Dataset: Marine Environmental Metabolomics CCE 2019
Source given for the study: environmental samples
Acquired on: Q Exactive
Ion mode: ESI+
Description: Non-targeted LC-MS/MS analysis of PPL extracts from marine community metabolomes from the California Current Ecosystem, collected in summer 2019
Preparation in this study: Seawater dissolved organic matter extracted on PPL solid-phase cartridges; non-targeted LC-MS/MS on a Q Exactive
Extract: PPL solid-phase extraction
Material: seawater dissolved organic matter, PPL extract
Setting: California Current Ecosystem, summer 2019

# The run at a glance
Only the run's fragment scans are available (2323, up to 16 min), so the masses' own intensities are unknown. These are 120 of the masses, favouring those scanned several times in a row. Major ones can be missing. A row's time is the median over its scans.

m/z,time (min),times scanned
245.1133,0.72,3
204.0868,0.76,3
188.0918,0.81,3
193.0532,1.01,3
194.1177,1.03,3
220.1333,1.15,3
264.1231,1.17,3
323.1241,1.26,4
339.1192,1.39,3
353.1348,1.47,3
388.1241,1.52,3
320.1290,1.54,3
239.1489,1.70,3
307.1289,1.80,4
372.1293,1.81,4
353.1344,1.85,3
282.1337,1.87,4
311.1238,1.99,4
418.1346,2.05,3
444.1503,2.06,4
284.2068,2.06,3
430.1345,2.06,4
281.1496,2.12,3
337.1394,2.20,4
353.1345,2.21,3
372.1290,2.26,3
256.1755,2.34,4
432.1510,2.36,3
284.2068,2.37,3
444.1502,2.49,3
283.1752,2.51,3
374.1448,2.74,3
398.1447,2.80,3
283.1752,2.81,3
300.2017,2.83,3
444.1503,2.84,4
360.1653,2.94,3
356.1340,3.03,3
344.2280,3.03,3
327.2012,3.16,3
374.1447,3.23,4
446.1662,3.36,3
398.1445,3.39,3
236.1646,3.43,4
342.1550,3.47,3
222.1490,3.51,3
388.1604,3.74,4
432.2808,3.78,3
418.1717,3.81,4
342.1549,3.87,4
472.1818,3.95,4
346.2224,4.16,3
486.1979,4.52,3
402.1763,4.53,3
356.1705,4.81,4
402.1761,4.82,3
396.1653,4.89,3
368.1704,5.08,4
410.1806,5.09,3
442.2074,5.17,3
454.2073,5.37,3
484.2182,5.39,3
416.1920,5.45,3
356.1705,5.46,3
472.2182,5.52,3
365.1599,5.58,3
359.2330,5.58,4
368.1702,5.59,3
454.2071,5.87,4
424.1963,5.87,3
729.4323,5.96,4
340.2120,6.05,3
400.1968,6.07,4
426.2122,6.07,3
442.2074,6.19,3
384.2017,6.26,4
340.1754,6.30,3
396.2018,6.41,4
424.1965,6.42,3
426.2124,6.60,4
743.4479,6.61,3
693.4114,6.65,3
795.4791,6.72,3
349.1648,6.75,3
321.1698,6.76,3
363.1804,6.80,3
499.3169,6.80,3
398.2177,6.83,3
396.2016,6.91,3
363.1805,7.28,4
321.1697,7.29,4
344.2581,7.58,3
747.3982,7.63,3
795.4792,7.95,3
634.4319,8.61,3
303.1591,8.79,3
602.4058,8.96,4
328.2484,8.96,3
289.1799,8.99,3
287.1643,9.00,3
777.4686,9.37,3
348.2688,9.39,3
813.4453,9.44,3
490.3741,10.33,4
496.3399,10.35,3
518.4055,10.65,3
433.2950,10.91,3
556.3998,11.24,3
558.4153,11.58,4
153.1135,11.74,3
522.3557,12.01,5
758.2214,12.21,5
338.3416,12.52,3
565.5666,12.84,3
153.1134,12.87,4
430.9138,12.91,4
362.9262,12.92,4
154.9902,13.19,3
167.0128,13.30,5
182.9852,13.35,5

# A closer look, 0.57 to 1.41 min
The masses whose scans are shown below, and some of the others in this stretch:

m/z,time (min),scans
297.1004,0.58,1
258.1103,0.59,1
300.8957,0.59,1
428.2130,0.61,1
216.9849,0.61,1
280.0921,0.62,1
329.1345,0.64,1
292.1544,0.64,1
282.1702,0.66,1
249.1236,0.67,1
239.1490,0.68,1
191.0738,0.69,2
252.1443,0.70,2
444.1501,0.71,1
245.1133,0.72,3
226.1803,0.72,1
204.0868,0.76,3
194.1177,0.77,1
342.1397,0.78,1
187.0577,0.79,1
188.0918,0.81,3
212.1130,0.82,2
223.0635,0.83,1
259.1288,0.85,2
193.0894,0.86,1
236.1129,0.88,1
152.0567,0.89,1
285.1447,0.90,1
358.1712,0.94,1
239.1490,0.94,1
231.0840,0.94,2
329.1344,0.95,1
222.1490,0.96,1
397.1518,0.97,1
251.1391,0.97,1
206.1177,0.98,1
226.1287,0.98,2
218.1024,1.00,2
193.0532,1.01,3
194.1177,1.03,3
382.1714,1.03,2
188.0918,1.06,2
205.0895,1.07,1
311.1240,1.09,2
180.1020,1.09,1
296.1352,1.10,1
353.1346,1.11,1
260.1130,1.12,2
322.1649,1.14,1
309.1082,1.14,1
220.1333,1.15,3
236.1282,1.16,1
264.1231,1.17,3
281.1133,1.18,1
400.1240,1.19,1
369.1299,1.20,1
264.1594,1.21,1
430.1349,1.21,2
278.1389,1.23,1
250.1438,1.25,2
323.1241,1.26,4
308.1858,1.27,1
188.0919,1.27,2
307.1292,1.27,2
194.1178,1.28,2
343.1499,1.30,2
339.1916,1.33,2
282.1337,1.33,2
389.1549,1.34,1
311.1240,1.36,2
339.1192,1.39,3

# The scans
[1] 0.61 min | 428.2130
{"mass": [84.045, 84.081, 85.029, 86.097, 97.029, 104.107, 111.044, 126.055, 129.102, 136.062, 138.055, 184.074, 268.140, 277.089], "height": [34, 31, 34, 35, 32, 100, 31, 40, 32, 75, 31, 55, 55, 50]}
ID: Mass differences fit C12H20O10 to 104.107. By mass alone: 138.055 C7H8NO2+, 136.062 C5H6N5+, 129.102 C6H13N2O+, 126.055 C6H8NO2+, 111.044 C6H7O2+, 104.107 C5H14NO+, 97.029 C5H5O2+, 86.097 C5H12N+, 84.081 C5H10N+, 84.045 C4H6NO+. Commonly read as 136.062 (protonated adenine), 104.107 (choline), 84.081 (lysine or pipecolate immonium), though other structures fit.

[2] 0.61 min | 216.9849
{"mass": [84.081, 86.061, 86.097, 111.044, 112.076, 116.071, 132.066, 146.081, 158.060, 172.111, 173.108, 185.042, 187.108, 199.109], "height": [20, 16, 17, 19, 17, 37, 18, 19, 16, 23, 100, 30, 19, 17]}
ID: Likely inorganic or metal-containing ion. A better scan would help confirm this. (p = 0.78)

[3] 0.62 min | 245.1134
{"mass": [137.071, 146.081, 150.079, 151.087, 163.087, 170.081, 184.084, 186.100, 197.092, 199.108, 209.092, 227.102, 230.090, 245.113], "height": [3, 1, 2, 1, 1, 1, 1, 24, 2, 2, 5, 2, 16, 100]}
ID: Likely Palythine, COC1=C(NCC(=O)O)CC(O)(CO)CC1=N (C10H16N2O5, [M+H]+). (p = 0.79).
Candidates for C10H16N2O5 [M+H]+, with the chance of each: Palythine, COC1=C(NCC(=O)O)CC(O)(CO)CC1=N: 79% | other: 21%
Assigned peaks: 137.071 C7H9N2O+ | 151.087 C8H11N2O+ (loss of C2H6O4) | 197.092 C9H13N2O3+ (loss of CH4O2) | 199.108 C9H15N2O3+ (loss of CH2O2) | 209.092 C10H13N2O3+ (loss of 2 H2O) | 230.090 C9H14N2O5+• | 245.113 C10H17N2O5+ (precursor)

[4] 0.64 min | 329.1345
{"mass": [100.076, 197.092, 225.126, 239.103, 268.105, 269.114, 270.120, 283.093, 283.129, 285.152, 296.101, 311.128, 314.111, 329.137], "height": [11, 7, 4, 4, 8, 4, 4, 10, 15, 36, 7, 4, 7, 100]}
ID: Ion C14H21N2O7+, likely [M+H]+ of C14H20N2O7; structure open. (p = 0.95). Likely class: Carboxylic acids and derivatives.
Candidates for C14H20N2O7 [M+H]+, with the chance of each: CC=C(NC1=C(OC)C(=NCC(=O)O)CC(O)(CO)C1)C(=O)O: 23% | COC1=C(NCC(=O)O)CC(=CO)C=C1NC(C(=O)O)C(C)O: 4% | other: 73%
Assigned peaks: 100.076 C5H10NO+ | 197.092 C9H13N2O3+ | 239.103 C11H15N2O4+ (loss of C3H6O3) | 268.105 C12H16N2O5+• | 269.114 C12H17N2O5+ (loss of C2H4O2) | 283.093 C12H15N2O6+ (loss of C2H6O) | 283.129 C13H19N2O5+ (loss of CH2O2) | 296.101 C13H16N2O6+• | 314.111 C13H18N2O7+• | 329.137 C14H21N2O7+ (precursor)

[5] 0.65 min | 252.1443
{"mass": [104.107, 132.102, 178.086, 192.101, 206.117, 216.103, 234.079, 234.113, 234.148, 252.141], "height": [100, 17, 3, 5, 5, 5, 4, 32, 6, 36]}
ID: Ion C10H22NO6+, likely [M]+ of C10H22NO6; structure open. A better scan would help confirm this. (p = 0.74).
Candidates for C10H22NO6 [M]+, with the chance of each: C[N+](C)(C)CCOC(=O)C(O)C(O)C(O)CO (in silico): 14% | other: 86%
Assigned peaks: 104.107 C5H14NO+ | 132.102 C6H14NO2+

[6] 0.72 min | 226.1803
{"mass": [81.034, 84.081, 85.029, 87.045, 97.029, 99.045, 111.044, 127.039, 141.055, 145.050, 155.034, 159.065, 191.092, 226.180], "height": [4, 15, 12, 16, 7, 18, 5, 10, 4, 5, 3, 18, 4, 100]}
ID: By mass alone: 111.044 C6H7O2+, 99.045 C5H7O2+, 97.029 C5H5O2+, 87.045 C4H7O2+, 85.029 C4H5O2+, 84.081 C5H10N+, 81.034 C5H5O+. Commonly read as 84.081 (lysine or pipecolate immonium), though other structures fit.

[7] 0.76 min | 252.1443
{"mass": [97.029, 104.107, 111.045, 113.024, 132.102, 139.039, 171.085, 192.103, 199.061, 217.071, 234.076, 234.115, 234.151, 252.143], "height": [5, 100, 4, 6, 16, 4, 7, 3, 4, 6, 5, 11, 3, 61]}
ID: Ion C10H22NO6+, likely [M]+ of C10H22NO6; structure open. A better scan would help confirm this. (p = 0.74).
Candidates for C10H22NO6 [M]+, with the chance of each: C[N+](C)(C)CCOC(=O)C(O)C(O)C(O)CO (in silico): 14% | other: 86%
Assigned peaks: 97.029 C5H5O2+ | 104.107 C5H14NO+ | 111.045 C6H7O2+ | 113.024 C5H5O3+ | 132.102 C6H14NO2+ | 252.143 C10H22NO6+ (precursor)

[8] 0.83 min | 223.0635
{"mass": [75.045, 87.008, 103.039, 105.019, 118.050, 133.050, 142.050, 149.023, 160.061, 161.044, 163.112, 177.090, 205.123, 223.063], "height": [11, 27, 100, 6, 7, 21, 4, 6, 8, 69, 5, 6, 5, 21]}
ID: By mass alone: 133.050 C5H9O4+, 105.019 C3H5O4+, 103.039 C4H7O3+, 87.008 C3H3O3+, 75.045 C3H7O2+.

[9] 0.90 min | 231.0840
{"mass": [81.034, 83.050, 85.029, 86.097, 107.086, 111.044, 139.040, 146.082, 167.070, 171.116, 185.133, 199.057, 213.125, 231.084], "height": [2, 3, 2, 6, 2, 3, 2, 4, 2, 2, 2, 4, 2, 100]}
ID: Mass differences fit CH4O to 199.057. By mass alone: 107.086 C8H11+, 81.034 C5H5O+.

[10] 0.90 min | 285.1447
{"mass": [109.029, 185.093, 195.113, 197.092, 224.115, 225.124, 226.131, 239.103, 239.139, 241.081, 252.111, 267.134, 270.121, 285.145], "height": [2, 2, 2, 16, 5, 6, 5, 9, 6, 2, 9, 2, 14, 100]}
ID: Likely Palythene, CC=CNC1=C(OC)C(=NCC(=O)O)CC(O)(CO)C1 (C13H20N2O5, [M+H]+). (p = 0.75). Likely class: Carboxylic acids and derivatives.
Candidates for C13H20N2O5 [M+H]+, with the chance of each: Palythene, CC=CNC1=C(OC)C(=NCC(=O)O)CC(O)(CO)C1: 75% | other: 25%
Assigned peaks: 109.029 C6H5O2+ | 185.093 C8H13N2O3+ | 195.113 C10H15N2O2+ (loss of C3H6O3) | 197.092 C9H13N2O3+ (loss of C4H8O2) | 225.124 C11H17N2O3+ from *N=C1CC(O)(CO)CC(NC=CC)=C1OC | 239.103 C11H15N2O4+ (loss of C2H6O) | 239.139 C12H19N2O3+ (loss of CH2O2) | 252.111 C12H16N2O4+• | 267.134 C13H19N2O4+ (loss of H2O) | 270.121 C12H18N2O5+• | 285.145 C13H21N2O5+ (precursor)

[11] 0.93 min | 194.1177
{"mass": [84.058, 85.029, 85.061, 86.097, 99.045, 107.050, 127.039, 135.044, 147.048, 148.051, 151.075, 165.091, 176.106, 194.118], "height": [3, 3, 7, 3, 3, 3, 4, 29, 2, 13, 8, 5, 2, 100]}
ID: Ion C11H16NO2+, likely [M+H]+ of C11H15NO2; structure open. (p = 0.84).
Assigned peaks: 85.029 C4H5O2+ | 86.097 C5H12N+ | 99.045 C5H7O2+ (loss of C6H9N) | 107.050 C7H7O+ (loss of C4H9NO) | 135.044 C8H7O2+ (loss of C3H9N) | 151.075 C9H11O2+ (loss of C2H5N) | 165.091 C10H13O2+ (loss of CH3N) | 176.106 C11H14NO+ (loss of H2O) | 194.118 C11H16NO2+ (precursor)

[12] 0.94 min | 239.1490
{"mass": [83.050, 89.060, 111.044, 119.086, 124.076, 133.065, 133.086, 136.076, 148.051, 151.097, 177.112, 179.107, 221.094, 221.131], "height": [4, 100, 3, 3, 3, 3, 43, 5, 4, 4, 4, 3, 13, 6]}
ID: Likely pentaethylene glycol, OCCOCCOCCOCCOCCO (C10H22O6, [M+H]+). (p = 0.74). Likely class: Organooxygen compounds.
Candidates for C10H22O6 [M+H]+, with the chance of each: pentaethylene glycol, OCCOCCOCCOCCOCCO: 74% | other: 26%
Assigned peaks: 83.050 C5H7O+ | 89.060 C4H9O2+ from *CCOCCO | 177.112 C8H17O4+ from *CCOCCOCCOCCO

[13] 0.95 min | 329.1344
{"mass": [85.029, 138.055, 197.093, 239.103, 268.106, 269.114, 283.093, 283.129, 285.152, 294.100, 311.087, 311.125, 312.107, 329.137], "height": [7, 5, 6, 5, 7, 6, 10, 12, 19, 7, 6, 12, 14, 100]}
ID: Ion formula C14H21N2O7+; adduct and structure open. (p = 0.91).
Assigned peaks: 85.029 C4H5O2+ | 138.055 C7H8NO2+ | 197.093 C9H13N2O3+ | 239.103 C11H15N2O4+ (loss of C3H6O3) | 268.106 C12H16N2O5+• | 269.114 C12H17N2O5+ (loss of C2H4O2) | 283.093 C12H15N2O6+ (loss of C2H6O) | 283.129 C13H19N2O5+ (loss of CH2O2) | 311.125 C14H19N2O6+ (loss of H2O) | 329.137 C14H21N2O7+ (precursor)

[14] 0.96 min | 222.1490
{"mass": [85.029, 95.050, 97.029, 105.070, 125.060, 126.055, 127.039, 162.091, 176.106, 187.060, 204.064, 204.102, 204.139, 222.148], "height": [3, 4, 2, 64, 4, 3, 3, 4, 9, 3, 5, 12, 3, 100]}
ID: Mass differences fit C2H6O to 176.106. Formula candidates: C13H20NO2+ 0.88. Assuming C13H20NO2+: fragment formulas: 204.139 C13H18NO+, 162.091 C10H12NO+, 126.055 C6H8NO2+, 125.060 C7H9O2+, 105.070 C8H9+, 95.050 C6H7O+, 85.029 C4H5O2+. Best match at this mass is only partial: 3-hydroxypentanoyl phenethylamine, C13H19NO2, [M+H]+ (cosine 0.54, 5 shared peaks). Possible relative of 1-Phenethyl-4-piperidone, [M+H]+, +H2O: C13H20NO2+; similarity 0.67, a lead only.

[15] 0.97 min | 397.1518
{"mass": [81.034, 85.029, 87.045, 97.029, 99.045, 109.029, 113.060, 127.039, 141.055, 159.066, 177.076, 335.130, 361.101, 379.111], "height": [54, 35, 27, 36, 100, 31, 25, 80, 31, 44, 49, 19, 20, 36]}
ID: By mass alone: 159.066 C7H11O4+, 141.055 C7H9O3+, 127.039 C6H7O3+, 113.060 C6H9O2+, 109.029 C6H5O2+, 99.045 C5H7O2+, 97.029 C5H5O2+, 87.045 C4H7O2+, 85.029 C4H5O2+, 81.034 C5H5O+.

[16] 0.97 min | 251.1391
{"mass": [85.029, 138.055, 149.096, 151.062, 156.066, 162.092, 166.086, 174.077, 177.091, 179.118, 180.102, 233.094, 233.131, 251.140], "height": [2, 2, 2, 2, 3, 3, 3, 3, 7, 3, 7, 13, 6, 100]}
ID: Tentative composition C13H19N2O3+. (p = 0.60).
Assigned peaks: 85.029 C4H5O2+ | 138.055 C7H8NO2+ | 149.096 C10H13O+ | 156.066 C7H10NO3+ (loss of C6H9N) | 162.092 C10H12NO+ (loss of C3H7NO2) | 166.086 C9H12NO2+ (loss of C4H7NO) | 177.091 C11H13O2+ (loss of C2H6N2O) | 179.118 C10H15N2O+ (loss of C3H4O2) | 180.102 C10H14NO2+ (loss of C3H5NO) | 251.140 C13H19N2O3+ (precursor)

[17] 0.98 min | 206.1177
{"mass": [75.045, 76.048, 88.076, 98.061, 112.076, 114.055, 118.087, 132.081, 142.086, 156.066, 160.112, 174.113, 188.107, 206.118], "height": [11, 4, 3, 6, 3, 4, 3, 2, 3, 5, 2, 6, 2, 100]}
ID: Ion C12H16NO2+, likely [M+H]+ of C12H15NO2; structure open. (p = 0.82).
Assigned peaks: 75.045 C3H7O2+ | 88.076 C4H10NO+ | 98.061 C5H8NO+ | 112.076 C6H10NO+ (loss of C6H6O) | 114.055 C5H8NO2+ (loss of C7H8) | 118.087 C5H12NO2+ (loss of C7H4) | 132.081 C9H10N+ (loss of C3H6O2) | 142.086 C7H12NO2+ (loss of C5H4) | 160.112 C11H14N+ (loss of CH2O2) | 188.107 C12H14NO+ (loss of H2O) | 206.118 C12H16NO2+ (precursor)

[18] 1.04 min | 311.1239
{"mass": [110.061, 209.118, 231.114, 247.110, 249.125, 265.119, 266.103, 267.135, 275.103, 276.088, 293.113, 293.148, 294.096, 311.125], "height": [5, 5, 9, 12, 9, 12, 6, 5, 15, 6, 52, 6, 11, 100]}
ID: Ion C14H19N2O6+, likely [M+H]+ of C14H18N2O6; structure open.

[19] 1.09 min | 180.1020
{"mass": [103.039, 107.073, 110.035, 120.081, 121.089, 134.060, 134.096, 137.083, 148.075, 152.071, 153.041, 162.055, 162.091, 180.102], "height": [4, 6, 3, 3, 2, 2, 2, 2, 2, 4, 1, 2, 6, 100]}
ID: Ion C10H14NO2+, likely [M+H]+ of C10H13NO2; structure open. (p = 0.87).
Assigned peaks: 107.073 C7H9N+• | 120.081 C8H10N+ (loss of C2H4O2) | 121.089 C8H11N+• | 134.060 C8H8NO+ (loss of C2H6O) | 134.096 C9H12N+ (loss of CH2O2) | 152.071 C8H10NO2+ (loss of C2H4) | 162.091 C10H12NO+ (loss of H2O) | 180.102 C10H14NO2+ (precursor)

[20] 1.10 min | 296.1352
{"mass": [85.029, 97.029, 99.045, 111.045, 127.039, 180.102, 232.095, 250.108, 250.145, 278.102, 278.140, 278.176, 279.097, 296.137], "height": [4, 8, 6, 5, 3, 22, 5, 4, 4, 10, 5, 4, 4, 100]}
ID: By mass alone: 99.045 C5H7O2+, 85.029 C4H5O2+.

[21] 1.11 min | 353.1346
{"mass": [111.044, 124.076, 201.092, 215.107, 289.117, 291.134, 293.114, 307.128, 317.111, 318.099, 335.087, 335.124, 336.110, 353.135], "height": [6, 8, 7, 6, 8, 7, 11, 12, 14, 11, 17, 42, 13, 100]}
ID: Tentative composition C16H21N2O7+. (p = 0.85).
Assigned peaks: 111.044 C6H7O2+ | 124.076 C7H10NO+ | 201.092 C13H13O2+ | 215.107 C14H15O2+ | 289.117 C12H19NO7+• | 291.134 C15H19N2O4+ (loss of CH2O3) | 293.114 C14H17N2O5+ (loss of C2H4O2) | 318.099 C16H16NO6+ (loss of H2O + NH3) | 335.124 C16H19N2O6+ (loss of H2O) | 353.135 C16H21N2O7+ (precursor)

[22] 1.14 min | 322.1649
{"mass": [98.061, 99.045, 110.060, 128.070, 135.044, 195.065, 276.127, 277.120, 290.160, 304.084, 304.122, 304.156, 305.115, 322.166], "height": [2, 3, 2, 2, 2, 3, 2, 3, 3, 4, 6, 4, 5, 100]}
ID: Ion C17H24NO5+, likely [M+H]+ of C17H23NO5; structure open. (p = 0.83).
Assigned peaks: 98.061 C5H8NO+ | 99.045 C5H7O2+ | 110.060 C6H8NO+ | 128.070 C6H10NO2+ | 135.044 C8H7O2+ | 195.065 C10H11O4+ | 304.156 C17H22NO4+ (loss of H2O) | 322.166 C17H24NO5+ (precursor)

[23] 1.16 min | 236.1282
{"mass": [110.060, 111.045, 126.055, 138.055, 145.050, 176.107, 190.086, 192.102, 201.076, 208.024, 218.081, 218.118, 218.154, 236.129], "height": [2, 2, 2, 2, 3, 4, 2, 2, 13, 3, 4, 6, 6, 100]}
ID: Tentative composition C13H18NO3+. (p = 0.79).
Candidates for C13H17NO3 [M+H]+, with the chance of each: Virosine B, O=C1C=C2CC3C(O)CC2(O1)C1CCCCN31: 10% | other: 90%
Assigned peaks: 110.060 C6H8NO+ | 111.045 C6H7O2+ | 126.055 C6H8NO2+ | 138.055 C7H8NO2+ (loss of C6H10O) | 176.107 C11H14NO+ (loss of C2H4O2) | 190.086 C11H12NO2+ (loss of C2H6O) | 192.102 C11H14NO2+ (loss of C2H4O) | 218.118 C13H16NO2+ (loss of H2O) | 236.129 C13H18NO3+ (precursor)

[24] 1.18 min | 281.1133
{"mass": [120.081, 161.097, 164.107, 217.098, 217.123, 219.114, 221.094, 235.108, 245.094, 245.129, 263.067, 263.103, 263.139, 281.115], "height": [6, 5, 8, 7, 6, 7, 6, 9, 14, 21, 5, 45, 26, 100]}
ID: Ion C13H17N2O5+, likely [M+H]+ of C13H16N2O5; structure open. A better scan would help confirm this. (p = 0.81).
Assigned peaks: 120.081 C8H10N+ | 161.097 C11H13O+ | 164.107 C10H14NO+ | 217.098 C12H13N2O2+ (loss of CH2O2 + H2O) | 219.114 C12H15N2O2+ (loss of CH2O3) | 235.108 C12H15N2O3+ (loss of CH2O2) | 263.103 C13H15N2O4+ (loss of H2O) | 281.115 C13H17N2O5+ (precursor)

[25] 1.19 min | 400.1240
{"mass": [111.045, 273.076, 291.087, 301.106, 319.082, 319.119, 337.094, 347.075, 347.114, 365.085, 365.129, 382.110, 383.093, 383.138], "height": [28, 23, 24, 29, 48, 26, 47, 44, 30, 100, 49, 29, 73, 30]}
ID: Tentative composition C17H22NO10+. (p = 0.76).
Assigned peaks: 111.045 C6H7O2+ | 273.076 C15H13O5+ | 291.087 C15H15O6+ | 319.082 C16H15O7+ | 337.094 C16H17O8+ (loss of CH5NO2)

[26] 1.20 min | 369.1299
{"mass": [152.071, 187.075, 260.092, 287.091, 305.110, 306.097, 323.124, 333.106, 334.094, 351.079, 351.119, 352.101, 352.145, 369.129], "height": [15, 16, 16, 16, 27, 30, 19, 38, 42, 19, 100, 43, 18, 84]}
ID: Tentative composition C16H21N2O8+. A better scan would help confirm this. (p = 0.86).
Assigned peaks: 152.071 C8H10NO2+ | 187.075 C12H11O2+ | 260.092 C14H14NO4+ | 306.097 C15H16NO6+ (loss of CH5NO2) | 323.124 C15H19N2O6+ (loss of CH2O2) | 334.094 C16H16NO7+ (loss of H2O + NH3) | 351.119 C16H19N2O7+ (loss of H2O) | 369.129 C16H21N2O8+ (precursor)

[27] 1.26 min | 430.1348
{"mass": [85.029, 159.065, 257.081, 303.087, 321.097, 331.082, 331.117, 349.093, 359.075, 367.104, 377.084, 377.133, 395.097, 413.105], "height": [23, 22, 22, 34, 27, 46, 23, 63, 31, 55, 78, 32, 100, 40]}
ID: Ion formula C18H24NO11+; adduct and structure open. (p = 0.99).
Assigned peaks: 85.029 C4H5O2+ | 159.065 C7H11O4+ | 257.081 C15H13O4+ | 303.087 C16H15O6+ | 321.097 C16H17O7+ | 331.082 C17H15O7+ | 349.093 C17H17O8+ | 367.104 C17H19O9+ (loss of CH5NO2) | 377.133 C15H23NO10+•

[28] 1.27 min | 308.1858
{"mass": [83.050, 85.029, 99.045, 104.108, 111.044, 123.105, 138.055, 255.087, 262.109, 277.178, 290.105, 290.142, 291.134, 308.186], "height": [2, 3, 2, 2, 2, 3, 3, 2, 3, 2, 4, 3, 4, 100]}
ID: Tentative composition C17H26NO4+. A better scan would help confirm this. (p = 0.80).
Assigned peaks: 83.050 C5H7O+ | 85.029 C4H5O2+ | 99.045 C5H7O2+ | 104.108 C5H14NO+ | 111.044 C6H7O2+ | 138.055 C7H8NO2+ | 308.186 C17H26NO4+ (precursor)

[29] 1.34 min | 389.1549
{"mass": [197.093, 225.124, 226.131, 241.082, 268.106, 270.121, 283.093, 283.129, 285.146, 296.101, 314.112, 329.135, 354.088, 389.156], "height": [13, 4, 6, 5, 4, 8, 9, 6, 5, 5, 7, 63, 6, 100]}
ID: Ion C16H25N2O9+, likely [M+H]+ of C16H24N2O9; structure open. (p = 0.77). Likely class: Carboxylic acids and derivatives.
Assigned peaks: 197.093 C9H13N2O3+ | 225.124 C11H17N2O3+ | 241.082 C10H13N2O5+ | 270.121 C12H18N2O5+• | 283.093 C12H15N2O6+ | 283.129 C13H19N2O5+ | 285.146 C13H21N2O5+ | 314.112 C13H18N2O7+• | 329.135 C14H21N2O7+ (loss of C2H4O2) | 389.156 C16H25N2O9+ (precursor)

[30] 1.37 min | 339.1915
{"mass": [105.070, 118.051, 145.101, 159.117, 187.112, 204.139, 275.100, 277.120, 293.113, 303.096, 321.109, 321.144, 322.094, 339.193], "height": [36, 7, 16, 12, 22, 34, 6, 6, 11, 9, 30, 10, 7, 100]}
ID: By mass alone: 159.117 C12H15+, 118.051 C4H8NO3+, 105.070 C8H9+.

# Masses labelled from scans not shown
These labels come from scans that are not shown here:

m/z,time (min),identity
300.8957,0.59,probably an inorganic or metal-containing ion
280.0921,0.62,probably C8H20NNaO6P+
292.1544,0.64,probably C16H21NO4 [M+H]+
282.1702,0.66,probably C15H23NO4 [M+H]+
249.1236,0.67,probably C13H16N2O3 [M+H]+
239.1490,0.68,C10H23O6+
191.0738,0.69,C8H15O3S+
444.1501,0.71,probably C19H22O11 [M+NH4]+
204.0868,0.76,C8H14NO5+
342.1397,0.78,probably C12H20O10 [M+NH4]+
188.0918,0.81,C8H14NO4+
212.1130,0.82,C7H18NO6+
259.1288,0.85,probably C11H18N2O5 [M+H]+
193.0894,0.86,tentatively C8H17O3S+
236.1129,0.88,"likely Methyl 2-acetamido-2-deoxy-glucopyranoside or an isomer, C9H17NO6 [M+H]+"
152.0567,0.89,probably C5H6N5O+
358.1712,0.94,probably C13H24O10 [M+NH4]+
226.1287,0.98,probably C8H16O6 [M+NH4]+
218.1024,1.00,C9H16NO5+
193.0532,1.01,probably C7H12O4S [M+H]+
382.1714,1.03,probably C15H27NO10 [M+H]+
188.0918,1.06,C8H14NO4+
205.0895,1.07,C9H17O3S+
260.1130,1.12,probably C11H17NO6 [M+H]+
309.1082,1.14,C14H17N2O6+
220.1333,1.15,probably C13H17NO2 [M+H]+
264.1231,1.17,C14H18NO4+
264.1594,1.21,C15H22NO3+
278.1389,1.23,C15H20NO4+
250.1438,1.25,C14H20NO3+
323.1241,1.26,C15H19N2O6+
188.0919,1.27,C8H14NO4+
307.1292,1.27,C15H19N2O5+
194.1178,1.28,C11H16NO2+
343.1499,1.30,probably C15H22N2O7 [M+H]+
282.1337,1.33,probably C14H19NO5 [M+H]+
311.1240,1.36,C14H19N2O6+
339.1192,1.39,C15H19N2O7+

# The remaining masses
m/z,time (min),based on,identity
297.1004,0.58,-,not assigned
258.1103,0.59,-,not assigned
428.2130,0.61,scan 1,not assigned
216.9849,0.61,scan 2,probably an inorganic or metal-containing ion
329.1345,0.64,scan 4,probably C14H20N2O7 [M+H]+
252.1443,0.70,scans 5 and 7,probably C10H22NO6 [M]+
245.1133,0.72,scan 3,"likely Palythine, C10H16N2O5 [M+H]+"
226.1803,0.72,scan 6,not assigned
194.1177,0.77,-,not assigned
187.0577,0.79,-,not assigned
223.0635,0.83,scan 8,not assigned
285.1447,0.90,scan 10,"likely Palythene, C13H20N2O5 [M+H]+"
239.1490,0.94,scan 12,"likely pentaethylene glycol, C10H22O6 [M+H]+, usually a lab contaminant"
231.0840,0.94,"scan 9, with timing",probably [M+Na]+ of the molecule that gives 226.1287 (C8H16O6)
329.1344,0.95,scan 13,C14H21N2O7+
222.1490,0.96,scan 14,not assigned
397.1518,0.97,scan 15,not assigned
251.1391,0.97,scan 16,tentatively C13H19N2O3+
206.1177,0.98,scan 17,probably C12H15NO2 [M+H]+
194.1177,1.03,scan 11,probably C11H15NO2 [M+H]+
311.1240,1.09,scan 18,probably C14H18N2O6 [M+H]+
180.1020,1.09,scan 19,probably C10H13NO2 [M+H]+
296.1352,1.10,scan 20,not assigned
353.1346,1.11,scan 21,tentatively C16H21N2O7+
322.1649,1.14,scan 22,probably C17H23NO5 [M+H]+
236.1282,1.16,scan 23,tentatively C13H18NO3+
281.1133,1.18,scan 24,probably C13H16N2O5 [M+H]+
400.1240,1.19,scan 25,tentatively C17H22NO10+
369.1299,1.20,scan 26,tentatively C16H21N2O8+
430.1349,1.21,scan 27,C18H24NO11+
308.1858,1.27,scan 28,tentatively C17H26NO4+
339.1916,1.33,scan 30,not assigned
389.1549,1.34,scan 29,probably C16H24N2O9 [M+H]+

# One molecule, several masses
- At 0.98 min, 2 masses probably come from one molecule, C8H16O6: 226.1287 [M+NH4]+ and 231.0840 [M+Na]+.